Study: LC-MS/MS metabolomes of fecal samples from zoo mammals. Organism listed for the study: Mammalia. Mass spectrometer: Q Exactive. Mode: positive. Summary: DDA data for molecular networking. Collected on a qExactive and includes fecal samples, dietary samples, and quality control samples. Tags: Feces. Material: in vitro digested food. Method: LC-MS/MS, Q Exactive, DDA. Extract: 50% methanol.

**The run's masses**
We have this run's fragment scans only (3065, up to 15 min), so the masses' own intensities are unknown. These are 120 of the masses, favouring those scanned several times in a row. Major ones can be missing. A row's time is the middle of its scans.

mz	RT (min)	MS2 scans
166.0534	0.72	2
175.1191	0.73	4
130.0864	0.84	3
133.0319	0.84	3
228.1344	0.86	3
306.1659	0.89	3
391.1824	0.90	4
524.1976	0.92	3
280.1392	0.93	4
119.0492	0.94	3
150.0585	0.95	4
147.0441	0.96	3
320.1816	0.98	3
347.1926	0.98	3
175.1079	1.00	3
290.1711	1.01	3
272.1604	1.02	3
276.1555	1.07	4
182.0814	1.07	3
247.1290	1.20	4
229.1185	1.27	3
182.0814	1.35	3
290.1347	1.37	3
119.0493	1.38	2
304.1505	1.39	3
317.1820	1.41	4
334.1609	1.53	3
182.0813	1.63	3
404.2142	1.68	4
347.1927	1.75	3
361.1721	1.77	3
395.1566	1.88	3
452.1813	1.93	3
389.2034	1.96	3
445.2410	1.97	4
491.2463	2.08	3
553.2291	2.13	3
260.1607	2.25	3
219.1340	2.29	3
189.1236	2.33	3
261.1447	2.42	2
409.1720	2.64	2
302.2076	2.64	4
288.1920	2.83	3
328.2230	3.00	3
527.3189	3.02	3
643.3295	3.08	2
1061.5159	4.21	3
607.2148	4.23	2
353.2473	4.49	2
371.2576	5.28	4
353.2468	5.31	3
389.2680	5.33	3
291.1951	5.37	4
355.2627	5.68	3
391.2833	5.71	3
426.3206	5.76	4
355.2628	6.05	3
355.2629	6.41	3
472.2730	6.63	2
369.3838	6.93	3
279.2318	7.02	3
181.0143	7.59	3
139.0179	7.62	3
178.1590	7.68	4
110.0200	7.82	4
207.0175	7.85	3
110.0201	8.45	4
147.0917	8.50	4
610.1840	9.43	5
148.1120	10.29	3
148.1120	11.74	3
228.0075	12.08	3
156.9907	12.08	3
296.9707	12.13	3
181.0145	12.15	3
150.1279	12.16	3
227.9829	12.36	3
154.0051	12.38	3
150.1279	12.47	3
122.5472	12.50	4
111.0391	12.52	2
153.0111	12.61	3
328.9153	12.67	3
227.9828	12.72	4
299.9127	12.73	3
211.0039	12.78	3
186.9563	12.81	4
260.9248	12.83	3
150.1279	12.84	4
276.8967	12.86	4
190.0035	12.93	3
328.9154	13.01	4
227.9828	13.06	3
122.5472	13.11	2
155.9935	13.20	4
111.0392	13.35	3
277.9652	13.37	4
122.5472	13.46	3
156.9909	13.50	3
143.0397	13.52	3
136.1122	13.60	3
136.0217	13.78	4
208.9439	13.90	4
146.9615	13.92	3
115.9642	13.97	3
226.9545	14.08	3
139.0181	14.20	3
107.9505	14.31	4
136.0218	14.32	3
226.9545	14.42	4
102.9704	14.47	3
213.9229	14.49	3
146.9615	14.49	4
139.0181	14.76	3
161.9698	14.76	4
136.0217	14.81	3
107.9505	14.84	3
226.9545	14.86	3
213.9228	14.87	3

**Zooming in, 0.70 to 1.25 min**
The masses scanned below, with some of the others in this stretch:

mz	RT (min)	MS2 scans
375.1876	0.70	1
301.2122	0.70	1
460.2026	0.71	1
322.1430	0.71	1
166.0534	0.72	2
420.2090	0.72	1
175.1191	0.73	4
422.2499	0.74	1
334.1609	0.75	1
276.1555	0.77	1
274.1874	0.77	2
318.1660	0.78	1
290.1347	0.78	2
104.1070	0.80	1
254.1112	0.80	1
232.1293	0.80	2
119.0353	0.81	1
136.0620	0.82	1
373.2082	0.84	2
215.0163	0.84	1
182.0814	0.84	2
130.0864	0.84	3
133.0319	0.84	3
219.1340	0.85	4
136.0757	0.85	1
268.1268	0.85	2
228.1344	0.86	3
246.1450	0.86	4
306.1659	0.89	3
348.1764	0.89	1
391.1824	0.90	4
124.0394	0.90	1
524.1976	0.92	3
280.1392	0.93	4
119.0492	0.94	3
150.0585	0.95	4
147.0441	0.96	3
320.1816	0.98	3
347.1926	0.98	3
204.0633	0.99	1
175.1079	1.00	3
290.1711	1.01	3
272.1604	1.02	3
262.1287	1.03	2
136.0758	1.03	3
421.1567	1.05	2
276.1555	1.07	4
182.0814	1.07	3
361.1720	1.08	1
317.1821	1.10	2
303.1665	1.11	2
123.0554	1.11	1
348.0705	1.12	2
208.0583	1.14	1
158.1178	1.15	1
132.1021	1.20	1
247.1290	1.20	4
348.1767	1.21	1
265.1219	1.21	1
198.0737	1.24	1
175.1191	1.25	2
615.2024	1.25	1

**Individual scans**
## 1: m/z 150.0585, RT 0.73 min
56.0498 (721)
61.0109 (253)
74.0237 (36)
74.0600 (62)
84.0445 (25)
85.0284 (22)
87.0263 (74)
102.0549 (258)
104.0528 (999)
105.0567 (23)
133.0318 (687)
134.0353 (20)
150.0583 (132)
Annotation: Putatively Methionine (C5H11NO2S, [M+H]+): CSCCC(N)C(=O)O. (Carboxylic acids and derivatives).
Peaks: m/z 150.0583 C5H12NO2S+ precursor; m/z 133.0318 C5H9O2S+; m/z 104.0528 C4H10NS+; m/z 102.0549 C4H8NO2+; m/z 87.0263 C4H7S+; m/z 85.0284 C4H5O2+; m/z 84.0445 C4H6NO+; m/z 74.0600 C3H8NO+; m/z 74.0237 C2H4NO2+; m/z 61.0109 C2H5S+; m/z 56.0498 C3H6N+

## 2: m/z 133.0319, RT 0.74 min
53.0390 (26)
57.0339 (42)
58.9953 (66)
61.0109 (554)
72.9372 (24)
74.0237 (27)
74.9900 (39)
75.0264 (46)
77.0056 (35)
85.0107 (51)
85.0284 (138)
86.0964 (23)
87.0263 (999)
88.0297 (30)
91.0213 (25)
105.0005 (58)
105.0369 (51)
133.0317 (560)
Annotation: Likely formula C5H8O2S ([M+H]+, ion C5H9O2S+).
Peaks: m/z 133.0317 C5H9O2S+ precursor; m/z 105.0369 C4H9OS+; m/z 105.0005 C3H5O2S+; m/z 87.0263 C4H7S+; m/z 85.0284 C4H5O2+; m/z 85.0107 C4H5S+; m/z 75.0264 C3H7S+; m/z 61.0109 C2H5S+; m/z 58.9953 C2H3S+; m/z 57.0339 C3H5O+
Candidates for C5H8O2S [M+H]+, with the chance of each: 3-methylsulfanyloxolan-2-one, CSC1CCOC1=O (42%); something else (58%)

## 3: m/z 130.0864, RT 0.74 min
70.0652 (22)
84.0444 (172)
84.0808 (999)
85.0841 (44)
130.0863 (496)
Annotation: Composition C6H12NO2+; not identified further. Class: Carboxylic acids and derivatives.
Peaks: m/z 130.0863 C6H12NO2+ precursor; m/z 84.0808 C5H10N+; m/z 84.0444 C4H6NO+

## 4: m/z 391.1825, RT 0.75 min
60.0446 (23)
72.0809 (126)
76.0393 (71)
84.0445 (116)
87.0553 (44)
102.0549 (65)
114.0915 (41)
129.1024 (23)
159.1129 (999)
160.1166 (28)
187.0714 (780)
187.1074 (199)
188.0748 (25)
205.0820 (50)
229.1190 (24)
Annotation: Likely formula C15H26N4O8 ([M+H]+, ion C15H27N4O8+). Class: Polypeptides.
Peaks: m/z 205.0820 C7H13N2O5+; m/z 187.1074 C8H15N2O3+; m/z 187.0714 C7H11N2O4+; m/z 159.1129 C7H15N2O2+; m/z 114.0915 C6H12NO+; m/z 102.0549 C4H8NO2+; m/z 87.0553 C3H7N2O+; m/z 84.0445 C4H6NO+; m/z 76.0393 C2H6NO2+; m/z 72.0809 C4H10N+
Candidates for C15H26N4O8 [M+H]+, with the chance of each: CC(C)C(NC(=O)C(N)CO)C(=O)NC(CCC(=O)O)C(=O)NCC(=O)O (in silico) (18%); AS-I toxin, CC(C)C(NC(=O)C(N)CO)C(=O)NCC(=O)NC(CCC(=O)O)C(=O)O (3%); something else (79%)

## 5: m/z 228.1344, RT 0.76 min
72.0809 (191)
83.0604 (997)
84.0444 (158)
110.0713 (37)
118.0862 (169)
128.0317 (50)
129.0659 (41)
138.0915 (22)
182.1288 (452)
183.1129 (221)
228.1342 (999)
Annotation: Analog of Pyroglutamylvaline (CC(C)C(NC(=O)C1CCC(=O)N1)C(=O)O); mass difference -0.9840, +HN -O. Formula C10H17N3O3, [M+H]+. Treat the relationship as a lead only.
Peaks: m/z 228.1342 C10H18N3O3+ precursor; m/z 183.1129 C9H15N2O2+; m/z 182.1288 C9H16N3O+; m/z 138.0915 C8H12NO+; m/z 129.0659 C5H9N2O2+; m/z 118.0862 C5H12NO2+; m/z 84.0444 C4H6NO+; m/z 83.0604 C4H7N2+; m/z 72.0809 C4H10N+

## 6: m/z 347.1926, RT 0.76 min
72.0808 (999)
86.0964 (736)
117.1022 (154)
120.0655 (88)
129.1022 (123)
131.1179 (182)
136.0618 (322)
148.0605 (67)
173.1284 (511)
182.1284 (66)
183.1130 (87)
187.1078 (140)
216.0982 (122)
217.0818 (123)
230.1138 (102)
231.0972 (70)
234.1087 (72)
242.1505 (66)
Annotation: Likely formula C14H26N4O6 ([M+H]+, ion C14H27N4O6+).
Peaks: m/z 242.1505 C11H20N3O3+; m/z 234.1087 C8H16N3O5+; m/z 231.0972 C9H15N2O5+; m/z 230.1138 C9H16N3O4+; m/z 217.0818 C8H13N2O5+; m/z 216.0982 C8H14N3O4+; m/z 187.1078 C8H15N2O3+; m/z 183.1130 C9H15N2O2+; m/z 182.1284 C9H16N3O+; m/z 173.1284 C8H17N2O2+; m/z 148.0605 C5H10NO4+; m/z 131.1179 C6H15N2O+; m/z 129.1022 C6H13N2O+; m/z 120.0655 C4H10NO3+; m/z 117.1022 C5H13N2O+; m/z 86.0964 C5H12N+; m/z 72.0808 C4H10N+
Candidates for C14H26N4O6 [M+H]+, with the chance of each: Leu-Gln-Ser, CC(C)CC(N)C(=O)NC(CCC(N)=O)C(=O)NC(CO)C(=O)O (10%); Ile-Gln-Ser, CCC(C)C(N)C(=O)NC(CCC(N)=O)C(=O)NC(CO)C(=O)O (4%); something else (86%)

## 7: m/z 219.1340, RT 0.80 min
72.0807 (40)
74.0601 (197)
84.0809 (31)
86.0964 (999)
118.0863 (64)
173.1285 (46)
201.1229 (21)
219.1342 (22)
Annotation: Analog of gamma-Glutamyl-2-aminobutyric acid (CCC(NC(=O)CCC(N)C(=O)O)C(=O)O); mass difference -13.9793, +H2 -O. Likely C9H18N2O4, observed as [M+H]+. Likely change: a carbonyl reduced to CH2. Treat the relationship as a lead only.
Peaks: m/z 219.1342 C9H19N2O4+ precursor; m/z 173.1285 C8H17N2O2+; m/z 118.0863 C5H12NO2+; m/z 86.0964 C5H12N+; m/z 84.0809 C5H10N+; m/z 74.0601 C3H8NO+; m/z 72.0807 C4H10N+

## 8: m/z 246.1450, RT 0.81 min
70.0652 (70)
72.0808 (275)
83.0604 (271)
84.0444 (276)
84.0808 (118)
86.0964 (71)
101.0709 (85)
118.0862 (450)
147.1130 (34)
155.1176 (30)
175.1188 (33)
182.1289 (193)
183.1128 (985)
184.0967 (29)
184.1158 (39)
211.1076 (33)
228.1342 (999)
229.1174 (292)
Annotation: Likely formula C10H19N3O4 ([M+H]+, ion C10H20N3O4+). Class: Carboxylic acids and derivatives.
Peaks: m/z 229.1174 C10H17N2O4+; m/z 228.1342 C10H18N3O3+; m/z 183.1128 C9H15N2O2+; m/z 182.1289 C9H16N3O+; m/z 118.0862 C5H12NO2+; m/z 101.0709 C4H9N2O+; m/z 86.0964 C5H12N+; m/z 84.0808 C5H10N+; m/z 84.0444 C4H6NO+; m/z 83.0604 C4H7N2+; m/z 72.0808 C4H10N+; m/z 70.0652 C4H8N+
Candidates for C10H19N3O4 [M+H]+, with the chance of each: Glutaminyl-Valine, CC(C)C(NC(=O)C(N)CCC(N)=O)C(=O)O (43%); something else (57%)

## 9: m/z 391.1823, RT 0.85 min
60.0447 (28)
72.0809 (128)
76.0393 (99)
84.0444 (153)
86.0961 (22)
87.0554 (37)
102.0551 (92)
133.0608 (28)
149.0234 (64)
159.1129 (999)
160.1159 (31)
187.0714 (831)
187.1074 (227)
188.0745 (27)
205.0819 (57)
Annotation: Likely formula C15H26N4O8 ([M+H]+, ion C15H27N4O8+). Class: Polypeptides.
Peaks: m/z 205.0819 C7H13N2O5+; m/z 187.1074 C8H15N2O3+; m/z 187.0714 C7H11N2O4+; m/z 159.1129 C7H15N2O2+; m/z 149.0234 C8H5O3+; m/z 102.0551 C4H8NO2+; m/z 84.0444 C4H6NO+; m/z 76.0393 C2H6NO2+; m/z 72.0809 C4H10N+
Candidates for C15H26N4O8 [M+H]+, with the chance of each: CC(C)C(NC(=O)C(N)CO)C(=O)NC(CCC(=O)O)C(=O)NCC(=O)O (in silico) (18%); AS-I toxin, CC(C)C(NC(=O)C(N)CO)C(=O)NCC(=O)NC(CCC(=O)O)C(=O)O (3%); something else (79%)

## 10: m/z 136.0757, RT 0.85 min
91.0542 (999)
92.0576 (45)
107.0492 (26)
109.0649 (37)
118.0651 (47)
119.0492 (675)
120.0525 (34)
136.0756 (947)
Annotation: Composition C8H10NO+; not identified further. May be an in-source fragment.
Peaks: m/z 136.0756 C8H10NO+ precursor; m/z 119.0492 C8H7O+; m/z 118.0651 C8H8N+; m/z 91.0542 C7H7+

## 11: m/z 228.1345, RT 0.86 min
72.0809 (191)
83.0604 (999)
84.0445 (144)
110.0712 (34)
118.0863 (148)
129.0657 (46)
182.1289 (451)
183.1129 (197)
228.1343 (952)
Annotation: Appears at about the same time as scan 8, and the two masses fit one molecule, C10H19N3O4, as [M+H]+ there and [M+H-H2O]+ here. The ion is then C10H18N3O3+.
Peaks: m/z 228.1343 C10H18N3O3+ precursor; m/z 183.1129 C9H15N2O2+; m/z 182.1289 C9H16N3O+; m/z 129.0657 C5H9N2O2+; m/z 118.0863 C5H12NO2+; m/z 84.0445 C4H6NO+; m/z 83.0604 C4H7N2+; m/z 72.0809 C4H10N+

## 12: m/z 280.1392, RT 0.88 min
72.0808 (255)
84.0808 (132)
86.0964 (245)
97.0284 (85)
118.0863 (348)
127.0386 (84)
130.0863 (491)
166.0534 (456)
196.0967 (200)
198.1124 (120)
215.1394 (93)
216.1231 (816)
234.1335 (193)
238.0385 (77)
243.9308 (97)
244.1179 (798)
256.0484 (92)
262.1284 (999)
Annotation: Likely formula C11H21NO7 ([M+H]+, ion C11H22NO7+). Class: Carboxylic acids and derivatives.
Peaks: m/z 262.1284 C11H20NO6+; m/z 244.1179 C11H18NO5+; m/z 234.1335 C10H20NO5+; m/z 216.1231 C10H18NO4+; m/z 198.1124 C10H16NO3+; m/z 196.0967 C10H14NO3+; m/z 130.0863 C6H12NO2+; m/z 127.0386 C6H7O3+; m/z 118.0863 C5H12NO2+; m/z 97.0284 C5H5O2+; m/z 86.0964 C5H12N+; m/z 84.0808 C5H10N+; m/z 72.0808 C4H10N+
Candidates for C11H21NO7 [M+H]+, with the chance of each: N-(1-Deoxy-1-fructosyl)valine, CC(C)C(NCC1(O)OC(CO)C(O)C1O)C(=O)O (15%); CC(C)C(NCC(=O)C(O)C(O)C(O)CO)C(=O)O (8%); N-(1-deoxy-fructopyranos-1-yl)-valine betaine, CC(C)C(NCC1(O)OCC(O)C(O)C1O)C(=O)O (7%); something else (70%)

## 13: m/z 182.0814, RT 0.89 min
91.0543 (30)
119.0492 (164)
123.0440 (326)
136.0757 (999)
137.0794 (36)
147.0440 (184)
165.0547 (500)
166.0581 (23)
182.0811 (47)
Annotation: [M+H]+, C9H11NO3, NC(Cc1ccc(O)cc1)C(=O)O, Tyrosine [level 2]. Compound class: Organic acids and derivatives / Carboxylic acids and derivatives.
Peaks: m/z 182.0811 C9H12NO3+ precursor; m/z 165.0547 C9H9O3+; m/z 147.0440 C9H7O2+; m/z 136.0757 C8H10NO+; m/z 123.0440 C7H7O2+; m/z 119.0492 C8H7O+; m/z 91.0543 C7H7+

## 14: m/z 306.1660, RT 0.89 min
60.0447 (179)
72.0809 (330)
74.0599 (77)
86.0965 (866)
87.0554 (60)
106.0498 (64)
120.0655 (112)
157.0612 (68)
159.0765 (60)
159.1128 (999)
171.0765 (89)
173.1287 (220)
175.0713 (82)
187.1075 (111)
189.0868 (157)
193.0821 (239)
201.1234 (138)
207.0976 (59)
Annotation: Likely formula C12H23N3O6 ([M+H]+, ion C12H24N3O6+).
Peaks: m/z 207.0976 C7H15N2O5+; m/z 201.1234 C9H17N2O3+; m/z 193.0821 C6H13N2O5+; m/z 189.0868 C7H13N2O4+; m/z 187.1075 C8H15N2O3+; m/z 175.0713 C6H11N2O4+; m/z 173.1287 C8H17N2O2+; m/z 171.0765 C7H11N2O3+; m/z 159.1128 C7H15N2O2+; m/z 159.0765 C6H11N2O3+; m/z 157.0612 C6H9N2O3+; m/z 120.0655 C4H10NO3+; m/z 106.0498 C3H8NO3+; m/z 87.0554 C3H7N2O+; m/z 86.0965 C5H12N+; m/z 74.0599 C3H8NO+; m/z 72.0809 C4H10N+; m/z 60.0447 C2H6NO+

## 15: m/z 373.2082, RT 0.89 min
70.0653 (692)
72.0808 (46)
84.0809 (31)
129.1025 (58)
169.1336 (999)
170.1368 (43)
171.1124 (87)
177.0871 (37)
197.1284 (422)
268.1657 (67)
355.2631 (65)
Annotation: Likely formula C16H28N4O6 ([M+H]+, ion C16H29N4O6+). Class: Polypeptides.
Peaks: m/z 268.1657 C13H22N3O3+; m/z 197.1284 C10H17N2O2+; m/z 171.1124 C8H15N2O2+; m/z 169.1336 C9H17N2O+; m/z 129.1025 C6H13N2O+; m/z 72.0808 C4H10N+; m/z 70.0653 C4H8N+
Candidates for C16H28N4O6 [M+H]+, with the chance of each: CC(NC(=O)C(NC(=O)C1CCCN1)C(C)C)C(=O)NC(CO)C(=O)O (in silico) (22%); something else (78%)

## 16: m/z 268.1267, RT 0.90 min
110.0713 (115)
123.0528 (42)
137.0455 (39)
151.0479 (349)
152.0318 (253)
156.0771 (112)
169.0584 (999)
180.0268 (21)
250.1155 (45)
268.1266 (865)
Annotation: Appears at about the same time as scan 8, and together they fit one molecule, C10H19N3O4, as [M+H]+ there and [M+Na]+ here. The ion is then C10H19N3NaO4+.
Peaks: m/z 268.1266 C10H19N3NaO4+ precursor; m/z 250.1155 C10H17N3NaO3+; m/z 169.0584 C5H10N2NaO3+; m/z 156.0771 C6H10N3O2+; m/z 152.0318 C5H7NNaO3+; m/z 151.0479 C5H8N2NaO2+; m/z 123.0528 C4H8N2NaO+; m/z 110.0713 C5H8N3+
Candidates for C10H19N3O4 [M+Na]+, with the chance of each: H-Val-Gln-OH, CC(C)C(N)C(=O)NC(CCC(N)=O)C(=O)O (23%); Glutaminyl-Valine, CC(C)C(NC(=O)C(N)CCC(N)=O)C(=O)O (6%); something else (71%)

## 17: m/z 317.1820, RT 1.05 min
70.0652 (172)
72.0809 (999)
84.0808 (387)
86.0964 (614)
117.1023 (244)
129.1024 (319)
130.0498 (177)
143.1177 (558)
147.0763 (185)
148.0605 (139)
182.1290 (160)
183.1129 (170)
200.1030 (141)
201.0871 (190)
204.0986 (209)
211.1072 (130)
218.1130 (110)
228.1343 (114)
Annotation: Likely formula C13H24N4O5 ([M+H]+, ion C13H25N4O5+).
Peaks: m/z 228.1343 C10H18N3O3+; m/z 218.1130 C8H16N3O4+; m/z 211.1072 C10H15N2O3+; m/z 204.0986 C7H14N3O4+; m/z 201.0871 C8H13N2O4+; m/z 200.1030 C8H14N3O3+; m/z 183.1129 C9H15N2O2+; m/z 182.1290 C9H16N3O+; m/z 148.0605 C5H10NO4+; m/z 147.0763 C5H11N2O3+; m/z 143.1177 C7H15N2O+; m/z 130.0498 C5H8NO3+; m/z 129.1024 C6H13N2O+; m/z 117.1023 C5H13N2O+; m/z 86.0964 C5H12N+; m/z 84.0808 C5H10N+; m/z 72.0809 C4H10N+; m/z 70.0652 C4H8N+

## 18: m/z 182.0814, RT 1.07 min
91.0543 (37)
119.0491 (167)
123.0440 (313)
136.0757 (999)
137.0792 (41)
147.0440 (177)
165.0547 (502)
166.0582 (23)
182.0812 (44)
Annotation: [M+H]+ of Tyrosine (C9H11NO3); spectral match. NC(Cc1ccc(O)cc1)C(=O)O. Compound class: Organic acids and derivatives / Carboxylic acids and derivatives.
Peaks: m/z 182.0812 C9H12NO3+ precursor; m/z 165.0547 C9H9O3+; m/z 147.0440 C9H7O2+; m/z 136.0757 C8H10NO+; m/z 123.0440 C7H7O2+; m/z 119.0491 C8H7O+; m/z 91.0543 C7H7+

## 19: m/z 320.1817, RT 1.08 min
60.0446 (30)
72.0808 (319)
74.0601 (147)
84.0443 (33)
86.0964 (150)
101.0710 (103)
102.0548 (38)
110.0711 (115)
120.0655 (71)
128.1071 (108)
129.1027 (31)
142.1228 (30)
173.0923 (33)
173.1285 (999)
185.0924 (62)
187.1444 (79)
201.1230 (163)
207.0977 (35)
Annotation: Likely formula C13H25N3O6 ([M+H]+, ion C13H26N3O6+). Class: Polypeptides.
Peaks: m/z 201.1230 C9H17N2O3+; m/z 187.1444 C9H19N2O2+; m/z 185.0924 C8H13N2O3+; m/z 173.1285 C8H17N2O2+; m/z 128.1071 C7H14NO+; m/z 120.0655 C4H10NO3+; m/z 110.0711 C5H8N3+; m/z 101.0710 C4H9N2O+; m/z 86.0964 C5H12N+; m/z 74.0601 C3H8NO+; m/z 72.0808 C4H10N+
Candidates for C13H25N3O6 [M+H]+, with the chance of each: Thr-Val-Thr, CC(C)C(NC(=O)C(N)C(C)O)C(=O)NC(C(=O)O)C(C)O (46%); something else (54%)

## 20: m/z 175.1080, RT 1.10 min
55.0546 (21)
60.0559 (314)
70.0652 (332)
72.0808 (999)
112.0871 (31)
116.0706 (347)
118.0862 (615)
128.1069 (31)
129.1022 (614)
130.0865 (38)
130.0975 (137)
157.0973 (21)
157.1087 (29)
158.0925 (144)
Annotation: [M+H]+ of C7H14N2O3. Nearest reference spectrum Gly-Val, CC(C)C(NC(=O)CN)C(=O)O; the fit is partial, so an isomer is as likely. Class: Organic acids and derivatives / Carboxylic acids and derivatives.
Peaks: m/z 157.0973 C7H13N2O2+; m/z 130.0865 C6H12NO2+; m/z 129.1022 C6H13N2O+; m/z 118.0862 C5H12NO2+; m/z 116.0706 C5H10NO2+; m/z 72.0808 C4H10N+; m/z 70.0652 C4H8N+; m/z 55.0546 C4H7+

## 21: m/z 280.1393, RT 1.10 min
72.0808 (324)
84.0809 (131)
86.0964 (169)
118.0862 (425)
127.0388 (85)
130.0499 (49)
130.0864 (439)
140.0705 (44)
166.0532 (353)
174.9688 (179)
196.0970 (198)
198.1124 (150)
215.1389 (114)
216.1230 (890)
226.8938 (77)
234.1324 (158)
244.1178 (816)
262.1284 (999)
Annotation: Likely formula C11H21NO7 ([M+H]+, ion C11H22NO7+). Class: Carboxylic acids and derivatives.
Peaks: m/z 262.1284 C11H20NO6+; m/z 244.1178 C11H18NO5+; m/z 216.1230 C10H18NO4+; m/z 198.1124 C10H16NO3+; m/z 196.0970 C10H14NO3+; m/z 140.0705 C7H10NO2+; m/z 130.0864 C6H12NO2+; m/z 130.0499 C5H8NO3+; m/z 127.0388 C6H7O3+; m/z 118.0862 C5H12NO2+; m/z 86.0964 C5H12N+; m/z 84.0809 C5H10N+; m/z 72.0808 C4H10N+
Candidates for C11H21NO7 [M+H]+, with the chance of each: N-(1-Deoxy-1-fructosyl)valine, CC(C)C(NCC1(O)OC(CO)C(O)C1O)C(=O)O (15%); CC(C)C(NCC(=O)C(O)C(O)C(O)CO)C(=O)O (8%); N-(1-deoxy-fructopyranos-1-yl)-valine betaine, CC(C)C(NCC1(O)OCC(O)C(O)C1O)C(=O)O (7%); something else (70%)

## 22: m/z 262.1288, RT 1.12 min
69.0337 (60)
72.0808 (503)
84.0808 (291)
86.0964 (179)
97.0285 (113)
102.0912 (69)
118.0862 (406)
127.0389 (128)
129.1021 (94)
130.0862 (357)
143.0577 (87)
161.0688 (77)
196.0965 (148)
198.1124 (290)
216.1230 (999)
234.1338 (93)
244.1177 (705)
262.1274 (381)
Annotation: Composition C11H20NO6+; not identified further.
Peaks: m/z 262.1274 C11H20NO6+ precursor; m/z 244.1177 C11H18NO5+; m/z 234.1338 C10H20NO5+; m/z 216.1230 C10H18NO4+; m/z 198.1124 C10H16NO3+; m/z 196.0965 C10H14NO3+; m/z 130.0862 C6H12NO2+; m/z 127.0389 C6H7O3+; m/z 118.0862 C5H12NO2+; m/z 102.0912 C5H12NO+; m/z 97.0285 C5H5O2+; m/z 86.0964 C5H12N+; m/z 84.0808 C5H10N+; m/z 72.0808 C4H10N+; m/z 69.0337 C4H5O+

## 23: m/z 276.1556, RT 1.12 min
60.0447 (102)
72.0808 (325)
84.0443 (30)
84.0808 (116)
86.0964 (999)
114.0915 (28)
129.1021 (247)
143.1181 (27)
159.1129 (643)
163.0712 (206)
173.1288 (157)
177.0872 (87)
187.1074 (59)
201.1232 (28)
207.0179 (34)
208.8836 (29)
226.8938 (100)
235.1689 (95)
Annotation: Likely formula C11H21N3O5 ([M+H]+, ion C11H22N3O5+).
Peaks: m/z 187.1074 C8H15N2O3+; m/z 177.0872 C6H13N2O4+; m/z 173.1288 C8H17N2O2+; m/z 163.0712 C5H11N2O4+; m/z 159.1129 C7H15N2O2+; m/z 129.1021 C6H13N2O+; m/z 86.0964 C5H12N+; m/z 84.0808 C5H10N+; m/z 72.0808 C4H10N+; m/z 60.0447 C2H6NO+

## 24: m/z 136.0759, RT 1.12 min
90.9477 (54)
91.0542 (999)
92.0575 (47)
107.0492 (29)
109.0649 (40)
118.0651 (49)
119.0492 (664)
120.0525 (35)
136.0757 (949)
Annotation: Composition C8H10NO+; not identified further. May be an in-source fragment.
Peaks: m/z 136.0757 C8H10NO+ precursor; m/z 119.0492 C8H7O+; m/z 118.0651 C8H8N+; m/z 109.0649 C7H9O+; m/z 91.0542 C7H7+

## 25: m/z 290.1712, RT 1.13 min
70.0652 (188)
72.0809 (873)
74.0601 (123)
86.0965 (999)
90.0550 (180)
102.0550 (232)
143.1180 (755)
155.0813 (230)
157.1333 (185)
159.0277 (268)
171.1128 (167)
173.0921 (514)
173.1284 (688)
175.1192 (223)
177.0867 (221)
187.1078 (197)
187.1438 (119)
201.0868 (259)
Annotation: Likely formula C12H23N3O5 ([M+H]+, ion C12H24N3O5+).
Peaks: m/z 201.0868 C8H13N2O4+; m/z 187.1438 C9H19N2O2+; m/z 187.1078 C8H15N2O3+; m/z 177.0867 C6H13N2O4+; m/z 173.1284 C8H17N2O2+; m/z 173.0921 C7H13N2O3+; m/z 171.1128 C8H15N2O2+; m/z 159.0277 C4H5N3O4+•; m/z 157.1333 C8H17N2O+; m/z 155.0813 C7H11N2O2+; m/z 143.1180 C7H15N2O+; m/z 102.0550 C4H8NO2+; m/z 90.0550 C3H8NO2+; m/z 86.0965 C5H12N+; m/z 74.0601 C3H8NO+; m/z 72.0809 C4H10N+; m/z 70.0652 C4H8N+
Candidates for C12H23N3O5 [M+H]+, with the chance of each: Gly-Thr-Ile, CCC(C)C(NC(=O)C(NC(=O)CN)C(C)O)C(=O)O (8%); Ser-Ala-Ile, CCC(C)C(NC(=O)C(C)NC(=O)C(N)CO)C(=O)O (4%); Gly-Ile-Thr, CCC(C)C(NC(=O)CN)C(=O)NC(C(=O)O)C(C)O (4%); something else (84%)

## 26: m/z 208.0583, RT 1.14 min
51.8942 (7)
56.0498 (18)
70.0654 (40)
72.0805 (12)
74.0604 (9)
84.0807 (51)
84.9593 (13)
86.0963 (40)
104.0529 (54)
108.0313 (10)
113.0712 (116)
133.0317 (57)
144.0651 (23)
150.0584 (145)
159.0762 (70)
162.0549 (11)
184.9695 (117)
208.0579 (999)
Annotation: Small ions: 144.0651 C6H10NO3+, 84.0807 C5H10N+, 74.0604 C3H8NO+, 72.0805 C4H10N+, 70.0654 C4H8N+, 56.0498 C3H6N+. Possible markers: 84.0807 (lysine or pipecolate immonium), 70.0654 (proline immonium). Formula: undetermined. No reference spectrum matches.

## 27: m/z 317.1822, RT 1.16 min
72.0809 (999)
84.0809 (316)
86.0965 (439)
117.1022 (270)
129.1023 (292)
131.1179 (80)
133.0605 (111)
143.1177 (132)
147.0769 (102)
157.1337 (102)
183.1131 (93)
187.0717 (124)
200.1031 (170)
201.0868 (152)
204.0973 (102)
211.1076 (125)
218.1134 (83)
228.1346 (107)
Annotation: Likely formula C13H24N4O5 ([M+H]+, ion C13H25N4O5+).
Peaks: m/z 228.1346 C10H18N3O3+; m/z 218.1134 C8H16N3O4+; m/z 211.1076 C10H15N2O3+; m/z 204.0973 C7H14N3O4+; m/z 201.0868 C8H13N2O4+; m/z 200.1031 C8H14N3O3+; m/z 187.0717 C7H11N2O4+; m/z 183.1131 C9H15N2O2+; m/z 157.1337 C8H17N2O+; m/z 147.0769 C5H11N2O3+; m/z 143.1177 C7H15N2O+; m/z 133.0605 C4H9N2O3+; m/z 131.1179 C6H15N2O+; m/z 129.1023 C6H13N2O+; m/z 117.1022 C5H13N2O+; m/z 86.0965 C5H12N+; m/z 84.0809 C5H10N+; m/z 72.0809 C4H10N+

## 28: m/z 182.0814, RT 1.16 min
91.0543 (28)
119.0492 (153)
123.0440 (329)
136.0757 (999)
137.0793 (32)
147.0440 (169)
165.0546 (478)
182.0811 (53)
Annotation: Level 2: Tyrosine | C9H11NO3 | [M+H]+ | NC(Cc1ccc(O)cc1)C(=O)O.
Peaks: m/z 182.0811 C9H12NO3+ precursor; m/z 165.0546 C9H9O3+; m/z 147.0440 C9H7O2+; m/z 136.0757 C8H10NO+; m/z 123.0440 C7H7O2+; m/z 119.0492 C8H7O+; m/z 91.0543 C7H7+

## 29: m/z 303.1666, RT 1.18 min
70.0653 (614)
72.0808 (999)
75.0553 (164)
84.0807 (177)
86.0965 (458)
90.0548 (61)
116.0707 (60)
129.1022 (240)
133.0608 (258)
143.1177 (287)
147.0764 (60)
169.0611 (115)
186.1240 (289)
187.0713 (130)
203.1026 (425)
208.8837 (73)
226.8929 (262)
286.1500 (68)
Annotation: Likely formula C12H22N4O5 ([M+H]+, ion C12H23N4O5+).
Peaks: m/z 203.1026 C8H15N2O4+; m/z 187.0713 C7H11N2O4+; m/z 186.1240 C8H16N3O2+; m/z 169.0611 C7H9N2O3+; m/z 147.0764 C5H11N2O3+; m/z 143.1177 C7H15N2O+; m/z 133.0608 C4H9N2O3+; m/z 129.1022 C6H13N2O+; m/z 116.0707 C5H10NO2+; m/z 90.0548 C3H8NO2+; m/z 86.0965 C5H12N+; m/z 84.0807 C5H10N+; m/z 75.0553 C2H7N2O+; m/z 72.0808 C4H10N+; m/z 70.0653 C4H8N+

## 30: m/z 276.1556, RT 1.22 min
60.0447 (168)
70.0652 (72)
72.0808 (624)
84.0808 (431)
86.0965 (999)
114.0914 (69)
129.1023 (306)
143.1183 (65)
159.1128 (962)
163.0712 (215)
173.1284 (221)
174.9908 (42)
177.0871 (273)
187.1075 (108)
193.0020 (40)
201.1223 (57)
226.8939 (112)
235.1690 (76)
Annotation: Likely formula C11H21N3O5 ([M+H]+, ion C11H22N3O5+).
Peaks: m/z 187.1075 C8H15N2O3+; m/z 177.0871 C6H13N2O4+; m/z 173.1284 C8H17N2O2+; m/z 163.0712 C5H11N2O4+; m/z 159.1128 C7H15N2O2+; m/z 143.1183 C7H15N2O+; m/z 129.1023 C6H13N2O+; m/z 114.0914 C6H12NO+; m/z 86.0965 C5H12N+; m/z 84.0808 C5H10N+; m/z 72.0808 C4H10N+; m/z 70.0652 C4H8N+; m/z 60.0447 C2H6NO+

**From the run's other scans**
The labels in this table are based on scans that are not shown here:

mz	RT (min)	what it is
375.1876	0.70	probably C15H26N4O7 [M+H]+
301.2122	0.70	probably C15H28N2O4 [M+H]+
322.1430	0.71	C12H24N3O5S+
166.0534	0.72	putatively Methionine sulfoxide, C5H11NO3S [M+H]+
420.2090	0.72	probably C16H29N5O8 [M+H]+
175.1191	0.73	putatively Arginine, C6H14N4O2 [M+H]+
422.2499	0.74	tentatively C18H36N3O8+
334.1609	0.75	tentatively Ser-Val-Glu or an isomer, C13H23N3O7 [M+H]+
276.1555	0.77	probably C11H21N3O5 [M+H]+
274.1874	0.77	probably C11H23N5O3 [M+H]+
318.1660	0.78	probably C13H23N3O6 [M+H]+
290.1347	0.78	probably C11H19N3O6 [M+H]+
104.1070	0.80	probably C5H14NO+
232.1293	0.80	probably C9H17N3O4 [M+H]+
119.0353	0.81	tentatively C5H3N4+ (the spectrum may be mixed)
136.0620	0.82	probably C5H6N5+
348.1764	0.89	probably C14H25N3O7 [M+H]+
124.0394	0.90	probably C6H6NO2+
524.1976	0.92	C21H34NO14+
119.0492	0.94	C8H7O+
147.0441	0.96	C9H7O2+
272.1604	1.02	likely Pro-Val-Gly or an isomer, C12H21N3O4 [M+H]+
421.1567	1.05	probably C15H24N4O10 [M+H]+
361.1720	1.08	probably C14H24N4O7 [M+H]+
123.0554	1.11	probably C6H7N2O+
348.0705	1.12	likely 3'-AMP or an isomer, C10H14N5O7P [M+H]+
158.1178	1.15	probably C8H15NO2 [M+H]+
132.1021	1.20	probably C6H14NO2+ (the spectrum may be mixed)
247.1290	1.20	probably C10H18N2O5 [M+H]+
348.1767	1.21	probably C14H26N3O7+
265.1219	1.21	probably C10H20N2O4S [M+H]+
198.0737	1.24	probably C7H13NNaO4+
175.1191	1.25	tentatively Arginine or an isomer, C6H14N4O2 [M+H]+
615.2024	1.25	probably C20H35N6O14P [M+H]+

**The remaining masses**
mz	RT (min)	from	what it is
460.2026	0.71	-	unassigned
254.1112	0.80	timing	probably [M+Na]+ of the molecule that gives 232.1293 (C9H17N3O4)
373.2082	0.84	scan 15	probably C16H28N4O6 [M+H]+
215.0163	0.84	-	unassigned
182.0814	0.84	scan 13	putatively Tyrosine, C9H11NO3 [M+H]+
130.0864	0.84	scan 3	C6H12NO2+
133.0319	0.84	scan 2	probably C5H8O2S [M+H]+
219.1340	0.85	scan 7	probably C9H18N2O4 [M+H]+
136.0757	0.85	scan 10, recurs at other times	C8H10NO+ (perhaps background, or a peak's tail)
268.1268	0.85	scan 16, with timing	probably [M+Na]+ of the molecule that gives 246.1450 (C10H19N3O4)
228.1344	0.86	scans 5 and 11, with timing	probably [M+H-H2O]+ of the molecule that gives 246.1450 (C10H19N3O4)
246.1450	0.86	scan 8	probably C10H19N3O4 [M+H]+
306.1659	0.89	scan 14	probably C12H23N3O6 [M+H]+
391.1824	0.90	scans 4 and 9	probably C15H26N4O8 [M+H]+
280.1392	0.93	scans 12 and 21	probably C11H21NO7 [M+H]+
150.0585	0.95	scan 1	putatively Methionine, C5H11NO2S [M+H]+
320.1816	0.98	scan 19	probably C13H25N3O6 [M+H]+
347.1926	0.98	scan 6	probably C14H26N4O6 [M+H]+
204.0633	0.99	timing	probably [M+Na]+ of the molecule that gives 182.0814 (putatively Tyrosine)
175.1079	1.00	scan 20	tentatively Gly-Val or an isomer, C7H14N2O3 [M+H]+
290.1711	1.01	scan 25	probably C12H23N3O5 [M+H]+
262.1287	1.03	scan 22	C11H20NO6+
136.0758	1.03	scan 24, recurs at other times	C8H10NO+ (perhaps background, or a peak's tail)
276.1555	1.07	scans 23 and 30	probably C11H21N3O5 [M+H]+
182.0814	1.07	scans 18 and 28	putatively Tyrosine, C9H11NO3 [M+H]+
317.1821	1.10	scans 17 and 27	probably C13H24N4O5 [M+H]+
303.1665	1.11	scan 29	probably C12H22N4O5 [M+H]+
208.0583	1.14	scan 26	unassigned

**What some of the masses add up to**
- At 0.80 min, 2 masses probably come from one molecule, C9H17N3O4: 232.1293 [M+H]+ and 254.1112 [M+Na]+.
- At 0.86 min, 3 masses probably come from one molecule, C10H19N3O4: 246.1450 [M+H]+, 268.1268 [M+Na]+ and 228.1344 [M+H-H2O]+.
- At 1.07 min, 2 masses probably come from one molecule, putatively Tyrosine (C9H11NO3): 182.0814 [M+H]+ and 204.0633 [M+Na]+.